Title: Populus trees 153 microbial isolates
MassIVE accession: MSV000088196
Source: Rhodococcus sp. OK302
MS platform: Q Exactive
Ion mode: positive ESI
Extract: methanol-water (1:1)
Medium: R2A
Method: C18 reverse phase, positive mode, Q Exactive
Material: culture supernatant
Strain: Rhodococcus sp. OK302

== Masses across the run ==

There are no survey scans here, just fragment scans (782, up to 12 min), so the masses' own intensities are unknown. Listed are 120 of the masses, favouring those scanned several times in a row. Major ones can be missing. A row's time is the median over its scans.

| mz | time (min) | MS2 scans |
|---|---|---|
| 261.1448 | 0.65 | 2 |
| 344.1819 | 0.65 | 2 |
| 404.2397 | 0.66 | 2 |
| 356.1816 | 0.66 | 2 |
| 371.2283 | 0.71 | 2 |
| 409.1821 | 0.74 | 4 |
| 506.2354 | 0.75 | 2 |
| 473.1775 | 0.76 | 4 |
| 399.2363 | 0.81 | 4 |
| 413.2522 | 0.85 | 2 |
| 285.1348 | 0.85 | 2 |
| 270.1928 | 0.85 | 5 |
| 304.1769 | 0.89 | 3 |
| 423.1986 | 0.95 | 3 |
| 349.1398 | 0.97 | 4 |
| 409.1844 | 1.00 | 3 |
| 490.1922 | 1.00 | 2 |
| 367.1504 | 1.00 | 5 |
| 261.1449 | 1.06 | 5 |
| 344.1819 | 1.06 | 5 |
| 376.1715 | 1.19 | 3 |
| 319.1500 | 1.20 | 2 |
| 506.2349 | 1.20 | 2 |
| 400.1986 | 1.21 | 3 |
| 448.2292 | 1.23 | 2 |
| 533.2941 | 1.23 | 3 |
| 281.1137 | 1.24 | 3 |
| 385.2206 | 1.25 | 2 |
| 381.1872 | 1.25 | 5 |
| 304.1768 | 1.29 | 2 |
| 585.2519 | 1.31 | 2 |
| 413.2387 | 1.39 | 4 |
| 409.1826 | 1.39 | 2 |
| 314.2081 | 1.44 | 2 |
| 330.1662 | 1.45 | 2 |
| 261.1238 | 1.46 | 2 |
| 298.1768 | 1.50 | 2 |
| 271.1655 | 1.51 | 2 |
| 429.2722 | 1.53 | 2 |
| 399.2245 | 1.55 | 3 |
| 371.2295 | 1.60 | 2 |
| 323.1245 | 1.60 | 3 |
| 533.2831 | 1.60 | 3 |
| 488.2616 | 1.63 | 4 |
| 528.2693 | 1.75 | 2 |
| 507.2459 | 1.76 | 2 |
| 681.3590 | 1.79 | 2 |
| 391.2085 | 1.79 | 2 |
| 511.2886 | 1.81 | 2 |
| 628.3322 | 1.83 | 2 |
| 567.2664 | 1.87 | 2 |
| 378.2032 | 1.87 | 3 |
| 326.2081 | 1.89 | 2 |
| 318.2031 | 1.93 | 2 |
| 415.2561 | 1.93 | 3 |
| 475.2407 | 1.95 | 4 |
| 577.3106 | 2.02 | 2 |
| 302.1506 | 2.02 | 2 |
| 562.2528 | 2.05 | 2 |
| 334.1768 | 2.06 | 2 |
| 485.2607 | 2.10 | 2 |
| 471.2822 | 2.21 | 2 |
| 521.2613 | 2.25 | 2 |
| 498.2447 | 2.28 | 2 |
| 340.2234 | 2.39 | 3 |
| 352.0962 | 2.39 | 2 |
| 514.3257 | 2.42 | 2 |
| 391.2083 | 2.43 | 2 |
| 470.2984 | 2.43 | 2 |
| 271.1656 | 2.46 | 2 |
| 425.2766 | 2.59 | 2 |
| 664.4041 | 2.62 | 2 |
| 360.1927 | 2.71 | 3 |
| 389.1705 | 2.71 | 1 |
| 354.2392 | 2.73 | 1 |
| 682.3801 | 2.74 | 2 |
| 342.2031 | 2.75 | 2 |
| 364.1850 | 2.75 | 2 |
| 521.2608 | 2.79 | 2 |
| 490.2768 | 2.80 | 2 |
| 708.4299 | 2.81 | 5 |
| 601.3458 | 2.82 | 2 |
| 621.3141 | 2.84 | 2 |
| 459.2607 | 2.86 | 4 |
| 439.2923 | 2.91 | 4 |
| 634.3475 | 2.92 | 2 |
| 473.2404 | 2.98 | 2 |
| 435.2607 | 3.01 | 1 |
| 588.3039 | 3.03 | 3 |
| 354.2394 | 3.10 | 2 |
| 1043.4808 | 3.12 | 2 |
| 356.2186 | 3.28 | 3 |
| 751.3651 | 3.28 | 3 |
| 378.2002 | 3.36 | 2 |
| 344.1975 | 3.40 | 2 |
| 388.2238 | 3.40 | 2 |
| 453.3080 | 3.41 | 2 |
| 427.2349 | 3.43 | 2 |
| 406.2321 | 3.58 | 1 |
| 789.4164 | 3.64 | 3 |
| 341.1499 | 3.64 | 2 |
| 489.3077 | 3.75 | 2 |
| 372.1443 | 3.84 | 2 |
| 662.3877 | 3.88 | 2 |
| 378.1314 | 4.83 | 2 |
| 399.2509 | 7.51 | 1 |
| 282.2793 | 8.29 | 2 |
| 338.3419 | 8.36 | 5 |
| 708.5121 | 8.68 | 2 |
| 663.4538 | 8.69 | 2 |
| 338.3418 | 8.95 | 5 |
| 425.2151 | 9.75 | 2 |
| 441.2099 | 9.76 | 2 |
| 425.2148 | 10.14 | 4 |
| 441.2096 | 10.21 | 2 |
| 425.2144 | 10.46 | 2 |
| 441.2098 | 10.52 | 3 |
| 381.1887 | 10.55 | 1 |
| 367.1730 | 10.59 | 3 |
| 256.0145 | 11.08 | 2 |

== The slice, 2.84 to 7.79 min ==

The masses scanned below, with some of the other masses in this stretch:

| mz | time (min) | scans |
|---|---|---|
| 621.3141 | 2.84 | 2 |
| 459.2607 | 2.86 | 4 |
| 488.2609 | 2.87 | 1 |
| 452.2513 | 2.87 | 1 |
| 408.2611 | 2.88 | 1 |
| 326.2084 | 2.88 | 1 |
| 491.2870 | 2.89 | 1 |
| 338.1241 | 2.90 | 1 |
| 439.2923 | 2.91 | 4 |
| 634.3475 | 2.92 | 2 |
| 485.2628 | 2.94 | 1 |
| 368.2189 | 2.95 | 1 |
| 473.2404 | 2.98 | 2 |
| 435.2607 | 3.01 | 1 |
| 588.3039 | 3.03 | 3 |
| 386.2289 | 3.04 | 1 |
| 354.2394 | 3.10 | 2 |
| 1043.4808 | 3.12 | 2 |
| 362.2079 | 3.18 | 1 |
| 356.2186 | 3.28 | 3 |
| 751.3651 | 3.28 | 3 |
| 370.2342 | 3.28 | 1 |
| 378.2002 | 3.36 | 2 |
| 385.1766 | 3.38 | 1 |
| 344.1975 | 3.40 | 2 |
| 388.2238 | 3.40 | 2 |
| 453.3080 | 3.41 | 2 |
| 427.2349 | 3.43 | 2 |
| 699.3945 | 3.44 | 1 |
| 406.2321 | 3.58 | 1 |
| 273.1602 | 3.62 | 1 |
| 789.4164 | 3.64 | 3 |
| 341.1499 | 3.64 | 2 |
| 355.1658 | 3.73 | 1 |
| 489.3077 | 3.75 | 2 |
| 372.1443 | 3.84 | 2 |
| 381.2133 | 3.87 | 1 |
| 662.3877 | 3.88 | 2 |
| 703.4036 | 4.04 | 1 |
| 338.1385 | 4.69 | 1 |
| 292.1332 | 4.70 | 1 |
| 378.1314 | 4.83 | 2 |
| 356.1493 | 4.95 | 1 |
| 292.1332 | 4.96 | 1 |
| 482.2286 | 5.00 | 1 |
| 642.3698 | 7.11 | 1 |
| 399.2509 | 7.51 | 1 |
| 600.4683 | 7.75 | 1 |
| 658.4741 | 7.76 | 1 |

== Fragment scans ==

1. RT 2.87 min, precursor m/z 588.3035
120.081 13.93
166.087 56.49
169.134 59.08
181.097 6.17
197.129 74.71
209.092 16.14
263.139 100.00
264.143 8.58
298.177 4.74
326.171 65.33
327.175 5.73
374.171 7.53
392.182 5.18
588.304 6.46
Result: [M+H]+ of C29H41N5O8; probably CC(C)C(NC(=O)C1CCCN1)C(=O)NC(CCC(=O)O)C(=O)N1CCCC1C(=O)NC(Cc1ccccc1)C(=O)O or a near isomer. Likely class: Polypeptides.
Peak assignments:
588.304: C29H42N5O8+ precursor
392.182: C19H26N3O6+
374.171: C19H24N3O5+
326.171: C15H24N3O5+
298.177: C14H24N3O4+
263.139: C14H19N2O3+
209.092: C10H13N2O3+
197.129: C10H17N2O2+
181.097: C9H13N2O2+
169.134: C9H17N2O+
166.087: C9H12NO2+

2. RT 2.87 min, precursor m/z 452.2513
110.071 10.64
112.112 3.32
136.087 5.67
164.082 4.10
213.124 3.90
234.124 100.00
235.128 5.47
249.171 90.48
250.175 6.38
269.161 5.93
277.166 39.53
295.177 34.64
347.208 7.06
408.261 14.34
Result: Ion formula probably C21H34N5O6+.
Peak assignments:
408.261: C20H34N5O4+
347.208: C18H27N4O3+
295.177: C14H23N4O3+
277.166: C14H21N4O2+
269.161: C12H21N4O3+
249.171: C13H21N4O+
234.124: C12H16N3O2+
164.082: C8H10N3O+
136.087: C7H10N3+
110.071: C5H8N3+

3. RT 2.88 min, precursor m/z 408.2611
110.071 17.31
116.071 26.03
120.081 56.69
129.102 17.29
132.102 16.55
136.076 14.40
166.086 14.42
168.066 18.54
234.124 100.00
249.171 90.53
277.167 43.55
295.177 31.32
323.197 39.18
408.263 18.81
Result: Ion C20H34N5O4+, likely [M+H]+ of C20H33N5O4; structure open.
Peak assignments:
408.263: C20H34N5O4+ precursor
323.197: C17H27N2O4+
295.177: C14H23N4O3+
277.167: C14H21N4O2+
249.171: C13H21N4O+
234.124: C12H16N3O2+
168.066: C8H10NO3+
166.086: C9H12NO2+
136.076: C8H10NO+
132.102: C6H14NO2+
129.102: C6H13N2O+
116.071: C5H10NO2+
110.071: C5H8N3+

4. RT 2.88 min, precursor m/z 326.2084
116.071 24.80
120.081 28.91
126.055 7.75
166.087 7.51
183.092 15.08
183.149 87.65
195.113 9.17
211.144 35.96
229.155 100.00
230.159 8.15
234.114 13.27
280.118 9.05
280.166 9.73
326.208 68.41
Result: Ion C16H28N3O4+, likely [M+H]+ of C16H27N3O4; structure open. Likely class: Polypeptides.
Peak assignments:
326.208: C16H28N3O4+ precursor
280.166: C14H22N3O3+
234.114: C13H16NO3+
229.155: C11H21N2O3+
211.144: C11H19N2O2+
195.113: C10H15N2O2+
183.149: C10H19N2O+
166.087: C9H12NO2+
126.055: C6H8NO2+
116.071: C5H10NO2+
Chance of each structure for C16H27N3O4 [M+H]+:
Pro-Ile-Pro, CCC(C)C(NC(=O)C1CCCN1)C(=O)N1CCCC1C(=O)O, p=0.20
Pro-Pro-Ile, CCC(C)C(NC(=O)C1CCCN1C(=O)C1CCCN1)C(=O)O, p=0.11
Pro-Leu-Pro, CC(C)CC(NC(=O)C1CCCN1)C(=O)N1CCCC1C(=O)O, p=0.08
Pro-Pro-Leu, CC(C)CC(NC(=O)C1CCCN1C(=O)C1CCCN1)C(=O)O, p=0.05
other, p=0.56

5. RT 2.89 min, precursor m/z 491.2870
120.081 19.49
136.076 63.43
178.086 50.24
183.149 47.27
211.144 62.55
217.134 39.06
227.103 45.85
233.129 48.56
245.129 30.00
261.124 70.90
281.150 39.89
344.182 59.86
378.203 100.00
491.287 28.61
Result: Ion C25H39N4O6+, likely [M+H]+ of C25H38N4O6; structure open.
Peak assignments:
491.287: C25H39N4O6+ precursor
378.203: C19H28N3O5+
344.182: C15H26N3O6+
281.150: C14H21N2O4+
261.124: C14H17N2O3+
245.129: C14H17N2O2+
233.129: C13H17N2O2+
227.103: C10H15N2O4+
217.134: C13H17N2O+
211.144: C11H19N2O2+
183.149: C10H19N2O+
178.086: C10H12NO2+
136.076: C8H10NO+

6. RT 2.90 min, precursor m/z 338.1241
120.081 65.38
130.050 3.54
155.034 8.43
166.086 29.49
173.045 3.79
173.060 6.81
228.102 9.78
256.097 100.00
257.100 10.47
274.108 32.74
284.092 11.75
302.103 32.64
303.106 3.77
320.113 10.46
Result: Ion C16H20NO7+, likely [M+H]+ of C16H19NO7; structure open. Likely class: Carboxylic acids and derivatives.
Peak assignments:
320.113: C16H18NO6+
302.103: C16H16NO5+
284.092: C16H14NO4+
274.108: C15H16NO4+
256.097: C15H14NO3+
228.102: C14H14NO2+
173.060: C11H9O2+
166.086: C9H12NO2+
155.034: C7H7O4+

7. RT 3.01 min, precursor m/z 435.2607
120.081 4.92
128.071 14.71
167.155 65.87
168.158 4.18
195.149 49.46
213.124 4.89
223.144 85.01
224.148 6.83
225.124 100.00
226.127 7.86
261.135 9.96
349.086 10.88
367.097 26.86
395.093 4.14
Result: Ion C22H35N4O5+, likely [M+H]+ of C22H34N4O5; structure open.
Peak assignments:
261.135: C13H17N4O2+
225.124: C11H17N2O3+
223.144: C12H19N2O2+
213.124: C10H17N2O3+
195.149: C11H19N2O+
167.155: C10H19N2+
128.071: C6H10NO2+

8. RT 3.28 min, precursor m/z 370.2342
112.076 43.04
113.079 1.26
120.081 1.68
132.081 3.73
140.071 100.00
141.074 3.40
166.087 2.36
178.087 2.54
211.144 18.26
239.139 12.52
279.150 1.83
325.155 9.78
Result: Ion C18H32N3O5+, likely [M+H]+ of C18H31N3O5; structure open. Likely class: Carboxylic acids and derivatives. This scan alone may not settle the call.
Peak assignments:
239.139: C12H19N2O3+
211.144: C11H19N2O2+
140.071: C7H10NO2+
112.076: C6H10NO+

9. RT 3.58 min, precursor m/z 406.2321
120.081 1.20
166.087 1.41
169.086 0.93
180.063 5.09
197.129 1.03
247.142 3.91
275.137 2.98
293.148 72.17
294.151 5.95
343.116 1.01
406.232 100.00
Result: Ion C19H33N3NaO5+, likely [M+Na]+ of C19H33N3O5; structure open.
Peak assignments:
406.232: C19H33N3NaO5+ precursor
293.148: C13H22N2NaO4+
275.137: C13H20N2NaO3+
247.142: C12H20N2NaO2+
180.063: C7H11NNaO3+

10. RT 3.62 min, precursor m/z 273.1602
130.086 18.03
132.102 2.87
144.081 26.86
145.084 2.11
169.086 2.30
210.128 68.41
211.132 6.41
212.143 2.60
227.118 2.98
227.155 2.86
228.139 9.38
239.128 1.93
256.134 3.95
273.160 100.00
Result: Ion C16H21N2O2+, likely [M+H]+ of C16H20N2O2; structure open.
Peak assignments:
273.160: C16H21N2O2+ precursor
256.134: C16H18NO2+
228.139: C15H18NO+
227.155: C15H19N2+
227.118: C14H15N2O+
210.128: C15H16N+
144.081: C10H10N+
132.102: C6H14NO2+
130.086: C6H12NO2+

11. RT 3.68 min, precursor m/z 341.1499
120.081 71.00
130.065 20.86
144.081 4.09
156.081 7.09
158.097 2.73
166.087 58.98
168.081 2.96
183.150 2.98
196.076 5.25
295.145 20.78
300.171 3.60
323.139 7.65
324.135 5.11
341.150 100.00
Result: The ion is C19H21N2O4+. Likely class: Carboxylic acids and derivatives.
Peak assignments:
341.150: C19H21N2O4+ precursor
323.139: C19H19N2O3+
295.145: C18H19N2O2+
196.076: C13H10NO+
168.081: C12H10N+
166.087: C9H12NO2+
156.081: C11H10N+
144.081: C10H10N+
130.065: C9H8N+

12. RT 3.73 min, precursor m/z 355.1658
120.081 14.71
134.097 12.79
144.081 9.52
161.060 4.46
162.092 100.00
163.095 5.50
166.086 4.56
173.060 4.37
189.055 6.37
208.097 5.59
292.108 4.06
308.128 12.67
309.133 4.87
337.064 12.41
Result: [M+H]+ of C20H22N2O4; a weak lead is CC(=O)NC(Cc1ccccc1)C(=O)NC(Cc1ccccc1)C(=O)O or something close to it. Likely class: Carboxylic acids and derivatives.
Peak assignments:
308.128: C19H18NO3+
208.097: C11H14NO3+
189.055: C11H9O3+
173.060: C11H9O2+
166.086: C9H12NO2+
162.092: C10H12NO+
161.060: C10H9O2+
144.081: C10H10N+
134.097: C9H12N+

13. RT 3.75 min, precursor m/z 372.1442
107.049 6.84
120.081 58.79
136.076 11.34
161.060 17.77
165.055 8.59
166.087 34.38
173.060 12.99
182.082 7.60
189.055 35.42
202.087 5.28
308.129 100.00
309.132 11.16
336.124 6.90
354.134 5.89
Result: Ion C20H22NO6+, likely [M+H]+ of C20H21NO6; structure open. Likely class: Carboxylic acids and derivatives.
Peak assignments:
354.134: C20H20NO5+
336.124: C20H18NO4+
308.129: C19H18NO3+
202.087: C12H12NO2+
189.055: C11H9O3+
182.082: C9H12NO3+
173.060: C11H9O2+
166.087: C9H12NO2+
165.055: C9H9O3+
161.060: C10H9O2+
136.076: C8H10NO+
107.049: C7H7O+

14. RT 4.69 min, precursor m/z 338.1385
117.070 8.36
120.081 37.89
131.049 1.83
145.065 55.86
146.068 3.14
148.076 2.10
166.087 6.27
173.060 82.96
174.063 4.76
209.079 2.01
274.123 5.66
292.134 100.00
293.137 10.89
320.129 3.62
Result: The ion is C20H20NO4+. Likely class: Carboxylic acids and derivatives.
Peak assignments:
292.134: C19H18NO2+
274.123: C19H16NO+
173.060: C11H9O2+
166.087: C9H12NO2+
145.065: C10H9O+
117.070: C9H9+

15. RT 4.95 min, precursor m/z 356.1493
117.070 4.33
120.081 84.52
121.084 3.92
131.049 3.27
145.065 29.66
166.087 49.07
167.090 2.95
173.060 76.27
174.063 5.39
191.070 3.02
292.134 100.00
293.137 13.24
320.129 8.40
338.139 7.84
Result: Ion C20H22NO5+, likely [M+H]+ of C20H21NO5; structure open.
Peak assignments:
338.139: C20H20NO4+
320.129: C20H18NO3+
292.134: C19H18NO2+
173.060: C11H9O2+
166.087: C9H12NO2+
145.065: C10H9O+
117.070: C9H9+
Chance of each structure for C20H21NO5 [M+H]+:
O=C(O)CC(Cc1ccccc1)C(=O)NC(Cc1ccccc1)C(=O)O (in silico), p=0.07
O=C(CC(Cc1ccccc1)C(=O)O)NC(Cc1ccccc1)C(=O)O (in silico), p=0.05
other, p=0.88

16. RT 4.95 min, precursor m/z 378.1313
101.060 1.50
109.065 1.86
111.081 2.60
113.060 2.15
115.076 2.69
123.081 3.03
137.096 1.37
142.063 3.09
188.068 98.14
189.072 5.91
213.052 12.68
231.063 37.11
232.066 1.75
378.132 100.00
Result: Ion C20H21NNaO5+, likely [M+Na]+ of C20H21NO5; structure open. Likely class: Carboxylic acids and derivatives.
Peak assignments:
378.132: C20H21NNaO5+ precursor
231.063: C11H12NaO4+
213.052: C11H10NaO3+
188.068: C9H11NNaO2+

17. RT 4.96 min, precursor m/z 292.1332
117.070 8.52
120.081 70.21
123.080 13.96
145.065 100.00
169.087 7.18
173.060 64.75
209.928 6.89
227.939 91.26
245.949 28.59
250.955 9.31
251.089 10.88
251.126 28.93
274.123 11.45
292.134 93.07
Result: Ion C19H18NO2+, likely [M+H]+ of C19H17NO2; structure open.
Peak assignments:
292.134: C19H18NO2+ precursor
274.123: C19H16NO+
173.060: C11H9O2+
145.065: C10H9O+
123.080: C8H11O+
117.070: C9H9+

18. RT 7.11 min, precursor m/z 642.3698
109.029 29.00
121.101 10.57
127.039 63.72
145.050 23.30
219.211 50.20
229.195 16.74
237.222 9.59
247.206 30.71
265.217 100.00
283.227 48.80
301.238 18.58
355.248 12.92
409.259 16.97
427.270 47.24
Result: Small ions: 145.050 C6H9O4+, 127.039 C6H7O3+, 121.101 C9H13+, 109.029 C6H5O2+.

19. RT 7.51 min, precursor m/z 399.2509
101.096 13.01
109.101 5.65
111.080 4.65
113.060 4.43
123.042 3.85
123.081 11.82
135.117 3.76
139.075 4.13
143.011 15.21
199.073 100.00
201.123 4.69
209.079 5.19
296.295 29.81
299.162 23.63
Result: [M+H]+ of C18H39O7P, probably Tri(butoxyethyl)phosphate, CCCCOCCOP(=O)(OCCOCCCC)OCCOCCCC. Likely class: Organic phosphoric acids and derivatives.
Peak assignments:
299.162: C12H28O6P+ (piece *OP(=O)(OCCOCCCC)OCCOCCCC)
199.073: C6H16O5P+
143.011: C2H8O5P+
139.075: C8H11O2+
123.081: C8H11O+
113.060: C6H9O2+
111.080: C7H11O+
109.101: C8H13+
101.096: C6H13O+ (piece *CCOCCCC)
Chance of each structure for C18H39O7P [M+H]+:
Tri(butoxyethyl)phosphate, CCCCOCCOP(=O)(OCCOCCCC)OCCOCCCC, p=0.89
other, p=0.11

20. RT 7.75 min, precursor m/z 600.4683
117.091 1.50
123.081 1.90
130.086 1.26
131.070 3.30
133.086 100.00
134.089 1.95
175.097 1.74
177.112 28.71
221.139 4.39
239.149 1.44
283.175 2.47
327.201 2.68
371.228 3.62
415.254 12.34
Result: [M+NH4]+ of C30H62O10; probably Polidocanol, CCCCCCCCCCCCOCCOCCOCCOCCOCCOCCOCCOCCOCCO or a near isomer.
Peak assignments:
415.254: C18H39O10+
221.139: C10H21O5+
177.112: C8H17O4+
133.086: C6H13O3+

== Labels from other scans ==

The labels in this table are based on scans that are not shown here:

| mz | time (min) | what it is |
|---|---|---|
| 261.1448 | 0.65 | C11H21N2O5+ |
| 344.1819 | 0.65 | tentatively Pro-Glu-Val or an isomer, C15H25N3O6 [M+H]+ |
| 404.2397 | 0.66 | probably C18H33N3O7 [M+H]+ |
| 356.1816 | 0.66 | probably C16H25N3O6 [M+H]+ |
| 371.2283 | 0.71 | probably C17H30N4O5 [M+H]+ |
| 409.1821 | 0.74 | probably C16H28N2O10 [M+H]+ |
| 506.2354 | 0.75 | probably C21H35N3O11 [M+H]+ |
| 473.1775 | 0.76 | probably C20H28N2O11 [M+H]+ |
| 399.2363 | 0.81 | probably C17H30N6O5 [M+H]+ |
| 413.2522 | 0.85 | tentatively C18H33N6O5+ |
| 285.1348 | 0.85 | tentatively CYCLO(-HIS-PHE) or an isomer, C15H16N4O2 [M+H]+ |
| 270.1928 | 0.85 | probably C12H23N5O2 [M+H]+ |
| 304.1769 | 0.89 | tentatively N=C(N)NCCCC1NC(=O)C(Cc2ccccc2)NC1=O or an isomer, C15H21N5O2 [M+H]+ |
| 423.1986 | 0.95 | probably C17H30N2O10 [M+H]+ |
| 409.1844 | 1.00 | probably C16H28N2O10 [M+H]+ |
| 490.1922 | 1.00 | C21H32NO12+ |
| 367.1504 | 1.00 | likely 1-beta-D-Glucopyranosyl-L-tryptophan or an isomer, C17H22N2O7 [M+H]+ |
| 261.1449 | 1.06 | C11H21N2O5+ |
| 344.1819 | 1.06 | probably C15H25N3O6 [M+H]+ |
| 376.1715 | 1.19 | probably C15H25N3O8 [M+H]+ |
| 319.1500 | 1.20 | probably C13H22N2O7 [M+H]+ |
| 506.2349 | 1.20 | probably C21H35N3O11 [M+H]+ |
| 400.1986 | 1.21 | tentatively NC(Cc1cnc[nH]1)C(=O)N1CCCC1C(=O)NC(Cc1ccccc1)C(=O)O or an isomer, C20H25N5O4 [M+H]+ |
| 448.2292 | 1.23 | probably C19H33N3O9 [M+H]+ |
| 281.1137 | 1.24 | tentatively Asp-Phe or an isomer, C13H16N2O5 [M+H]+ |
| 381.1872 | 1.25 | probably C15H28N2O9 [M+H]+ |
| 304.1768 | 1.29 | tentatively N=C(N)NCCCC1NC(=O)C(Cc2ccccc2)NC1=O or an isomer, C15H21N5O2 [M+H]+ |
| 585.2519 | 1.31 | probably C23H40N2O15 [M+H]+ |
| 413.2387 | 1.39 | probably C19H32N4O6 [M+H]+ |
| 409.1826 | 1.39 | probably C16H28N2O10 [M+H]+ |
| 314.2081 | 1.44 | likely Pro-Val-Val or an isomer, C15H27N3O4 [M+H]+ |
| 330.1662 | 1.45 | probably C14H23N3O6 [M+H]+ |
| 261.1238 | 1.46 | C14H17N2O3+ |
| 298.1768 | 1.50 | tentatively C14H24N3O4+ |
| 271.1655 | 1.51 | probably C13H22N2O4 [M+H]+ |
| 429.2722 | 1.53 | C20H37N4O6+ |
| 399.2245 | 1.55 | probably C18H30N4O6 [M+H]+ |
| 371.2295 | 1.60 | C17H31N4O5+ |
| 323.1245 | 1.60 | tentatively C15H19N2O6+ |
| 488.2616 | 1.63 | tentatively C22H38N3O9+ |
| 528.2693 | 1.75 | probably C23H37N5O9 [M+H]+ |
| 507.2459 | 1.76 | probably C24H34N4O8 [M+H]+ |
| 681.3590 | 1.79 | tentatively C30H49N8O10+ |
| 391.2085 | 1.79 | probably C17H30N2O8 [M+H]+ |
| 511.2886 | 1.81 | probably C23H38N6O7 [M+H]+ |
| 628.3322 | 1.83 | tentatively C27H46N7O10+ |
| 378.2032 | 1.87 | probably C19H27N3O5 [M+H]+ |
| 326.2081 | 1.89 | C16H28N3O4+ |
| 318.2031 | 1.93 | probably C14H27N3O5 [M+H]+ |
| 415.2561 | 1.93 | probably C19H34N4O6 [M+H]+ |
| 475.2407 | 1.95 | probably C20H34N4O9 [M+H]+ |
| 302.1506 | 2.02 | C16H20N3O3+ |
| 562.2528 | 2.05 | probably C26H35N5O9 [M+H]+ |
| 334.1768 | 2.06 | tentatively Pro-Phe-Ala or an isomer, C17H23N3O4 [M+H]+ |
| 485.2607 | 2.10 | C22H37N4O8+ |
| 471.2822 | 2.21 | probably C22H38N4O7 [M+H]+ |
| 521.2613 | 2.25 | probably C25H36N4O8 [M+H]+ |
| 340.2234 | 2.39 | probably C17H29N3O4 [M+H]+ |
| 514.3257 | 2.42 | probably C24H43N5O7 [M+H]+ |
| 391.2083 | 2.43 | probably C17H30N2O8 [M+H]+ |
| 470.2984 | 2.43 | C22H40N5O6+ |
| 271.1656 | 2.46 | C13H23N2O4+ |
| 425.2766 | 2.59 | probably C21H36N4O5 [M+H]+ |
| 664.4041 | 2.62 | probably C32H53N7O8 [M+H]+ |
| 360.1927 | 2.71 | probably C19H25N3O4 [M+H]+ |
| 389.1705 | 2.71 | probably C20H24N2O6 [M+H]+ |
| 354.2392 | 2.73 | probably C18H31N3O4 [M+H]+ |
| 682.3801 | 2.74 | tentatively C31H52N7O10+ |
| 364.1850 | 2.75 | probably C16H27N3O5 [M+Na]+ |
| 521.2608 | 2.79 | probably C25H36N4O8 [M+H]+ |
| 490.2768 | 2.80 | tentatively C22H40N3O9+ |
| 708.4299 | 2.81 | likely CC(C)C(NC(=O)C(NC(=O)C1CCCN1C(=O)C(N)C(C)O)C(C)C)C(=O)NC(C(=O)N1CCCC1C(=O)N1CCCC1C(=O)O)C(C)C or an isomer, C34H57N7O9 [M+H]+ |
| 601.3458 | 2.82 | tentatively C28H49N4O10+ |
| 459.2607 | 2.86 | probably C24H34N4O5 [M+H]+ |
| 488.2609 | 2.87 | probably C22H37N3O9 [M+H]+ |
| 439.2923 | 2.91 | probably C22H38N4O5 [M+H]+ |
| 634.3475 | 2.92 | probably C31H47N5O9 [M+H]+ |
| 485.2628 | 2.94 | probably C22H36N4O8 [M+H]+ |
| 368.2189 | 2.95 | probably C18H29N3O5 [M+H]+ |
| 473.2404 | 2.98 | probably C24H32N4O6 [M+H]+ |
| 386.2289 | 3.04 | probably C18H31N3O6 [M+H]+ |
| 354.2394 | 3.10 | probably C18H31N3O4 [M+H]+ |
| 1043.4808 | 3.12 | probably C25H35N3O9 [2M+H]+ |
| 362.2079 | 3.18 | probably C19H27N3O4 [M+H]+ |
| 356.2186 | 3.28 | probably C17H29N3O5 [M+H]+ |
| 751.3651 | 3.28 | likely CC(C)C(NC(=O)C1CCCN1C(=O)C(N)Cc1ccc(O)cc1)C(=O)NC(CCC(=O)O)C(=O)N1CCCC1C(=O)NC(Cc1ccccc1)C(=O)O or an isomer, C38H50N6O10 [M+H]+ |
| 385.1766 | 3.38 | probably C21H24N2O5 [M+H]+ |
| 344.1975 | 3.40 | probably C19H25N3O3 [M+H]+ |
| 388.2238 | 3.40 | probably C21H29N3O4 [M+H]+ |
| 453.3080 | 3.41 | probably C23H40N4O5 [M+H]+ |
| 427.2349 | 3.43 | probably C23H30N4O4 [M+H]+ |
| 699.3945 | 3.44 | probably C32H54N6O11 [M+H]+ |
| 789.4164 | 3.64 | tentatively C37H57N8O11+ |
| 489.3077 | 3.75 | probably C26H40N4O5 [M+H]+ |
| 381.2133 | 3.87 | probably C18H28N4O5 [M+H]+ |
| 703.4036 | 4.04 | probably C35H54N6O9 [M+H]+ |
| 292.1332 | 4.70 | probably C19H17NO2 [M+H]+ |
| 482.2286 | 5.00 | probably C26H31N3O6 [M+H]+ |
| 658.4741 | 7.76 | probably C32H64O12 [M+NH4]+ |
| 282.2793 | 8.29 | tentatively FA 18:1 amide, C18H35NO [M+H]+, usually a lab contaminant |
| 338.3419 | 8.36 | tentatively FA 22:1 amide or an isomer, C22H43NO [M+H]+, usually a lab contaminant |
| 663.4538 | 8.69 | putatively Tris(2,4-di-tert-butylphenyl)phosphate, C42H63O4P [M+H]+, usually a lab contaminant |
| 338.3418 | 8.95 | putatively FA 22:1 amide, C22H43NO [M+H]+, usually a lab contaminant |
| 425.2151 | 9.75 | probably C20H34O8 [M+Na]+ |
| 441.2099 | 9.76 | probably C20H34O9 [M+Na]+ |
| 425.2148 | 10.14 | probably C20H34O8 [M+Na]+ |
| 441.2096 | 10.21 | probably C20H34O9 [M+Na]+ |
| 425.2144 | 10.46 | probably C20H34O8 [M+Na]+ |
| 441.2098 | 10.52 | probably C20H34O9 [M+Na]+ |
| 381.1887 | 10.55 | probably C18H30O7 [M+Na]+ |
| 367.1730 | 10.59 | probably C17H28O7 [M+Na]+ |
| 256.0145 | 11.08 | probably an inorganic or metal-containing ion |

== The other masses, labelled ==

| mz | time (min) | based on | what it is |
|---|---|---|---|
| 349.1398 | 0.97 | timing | probably [M+H-H2O]+ of the molecule that gives 367.1504 (likely 1-beta-D-Glucopyranosyl-L-tryptophan or an isomer) |
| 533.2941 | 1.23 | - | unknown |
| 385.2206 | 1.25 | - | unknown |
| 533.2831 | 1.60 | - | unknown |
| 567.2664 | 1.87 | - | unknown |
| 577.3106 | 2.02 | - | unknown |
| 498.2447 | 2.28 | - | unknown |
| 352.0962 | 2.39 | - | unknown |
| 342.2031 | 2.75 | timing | probably [M+H]+ of the molecule that gives 364.1850 (C16H27N3O5) |
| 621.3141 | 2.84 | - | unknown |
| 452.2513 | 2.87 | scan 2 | tentatively C21H34N5O6+ |
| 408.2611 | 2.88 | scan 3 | probably C20H33N5O4 [M+H]+ |
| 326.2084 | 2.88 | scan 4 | probably C16H27N3O4 [M+H]+ |
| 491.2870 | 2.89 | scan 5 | probably C25H38N4O6 [M+H]+ |
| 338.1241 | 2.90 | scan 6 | probably C16H19NO7 [M+H]+ |
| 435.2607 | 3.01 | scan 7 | probably C22H34N4O5 [M+H]+ |
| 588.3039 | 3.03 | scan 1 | likely CC(C)C(NC(=O)C1CCCN1)C(=O)NC(CCC(=O)O)C(=O)N1CCCC1C(=O)NC(Cc1ccccc1)C(=O)O or an isomer, C29H41N5O8 [M+H]+ |
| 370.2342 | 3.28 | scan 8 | probably C18H31N3O5 [M+H]+ |
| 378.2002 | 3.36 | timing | probably [M+Na]+ of the molecule that gives 356.2186 (C17H29N3O5) |
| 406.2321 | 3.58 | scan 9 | probably C19H33N3O5 [M+Na]+ |
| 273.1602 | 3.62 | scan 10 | probably C16H20N2O2 [M+H]+ |
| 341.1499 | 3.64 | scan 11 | C19H21N2O4+ |
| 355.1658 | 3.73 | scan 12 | tentatively CC(=O)NC(Cc1ccccc1)C(=O)NC(Cc1ccccc1)C(=O)O or an isomer, C20H22N2O4 [M+H]+ |
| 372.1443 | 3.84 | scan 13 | probably C20H21NO6 [M+H]+ |
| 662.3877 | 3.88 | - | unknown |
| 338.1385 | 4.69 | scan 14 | C20H20NO4+ |
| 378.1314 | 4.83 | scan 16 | probably C20H21NO5 [M+Na]+ |
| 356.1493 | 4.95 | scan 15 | probably C20H21NO5 [M+H]+ |
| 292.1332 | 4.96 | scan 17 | probably C19H17NO2 [M+H]+ |
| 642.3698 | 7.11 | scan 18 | unknown |
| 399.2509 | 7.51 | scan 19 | likely Tri(butoxyethyl)phosphate, C18H39O7P [M+H]+, usually a lab contaminant |
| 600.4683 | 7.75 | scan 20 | likely Polidocanol or an isomer, C30H62O10 [M+NH4]+, usually a lab contaminant |
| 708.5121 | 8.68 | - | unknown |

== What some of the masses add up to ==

- At 1.00 min, 2 masses probably come from one molecule, likely 1-beta-D-Glucopyranosyl-L-tryptophan or an isomer (C17H22N2O7): 367.1504 [M+H]+ and 349.1398 [M+H-H2O]+.
- At 2.75 min, 2 masses probably come from one molecule, C16H27N3O5: 364.1850 [M+Na]+ and 342.2031 [M+H]+.
- At 3.28 min, 2 masses probably come from one molecule, C17H29N3O5: 356.2186 [M+H]+ and 378.2002 [M+Na]+.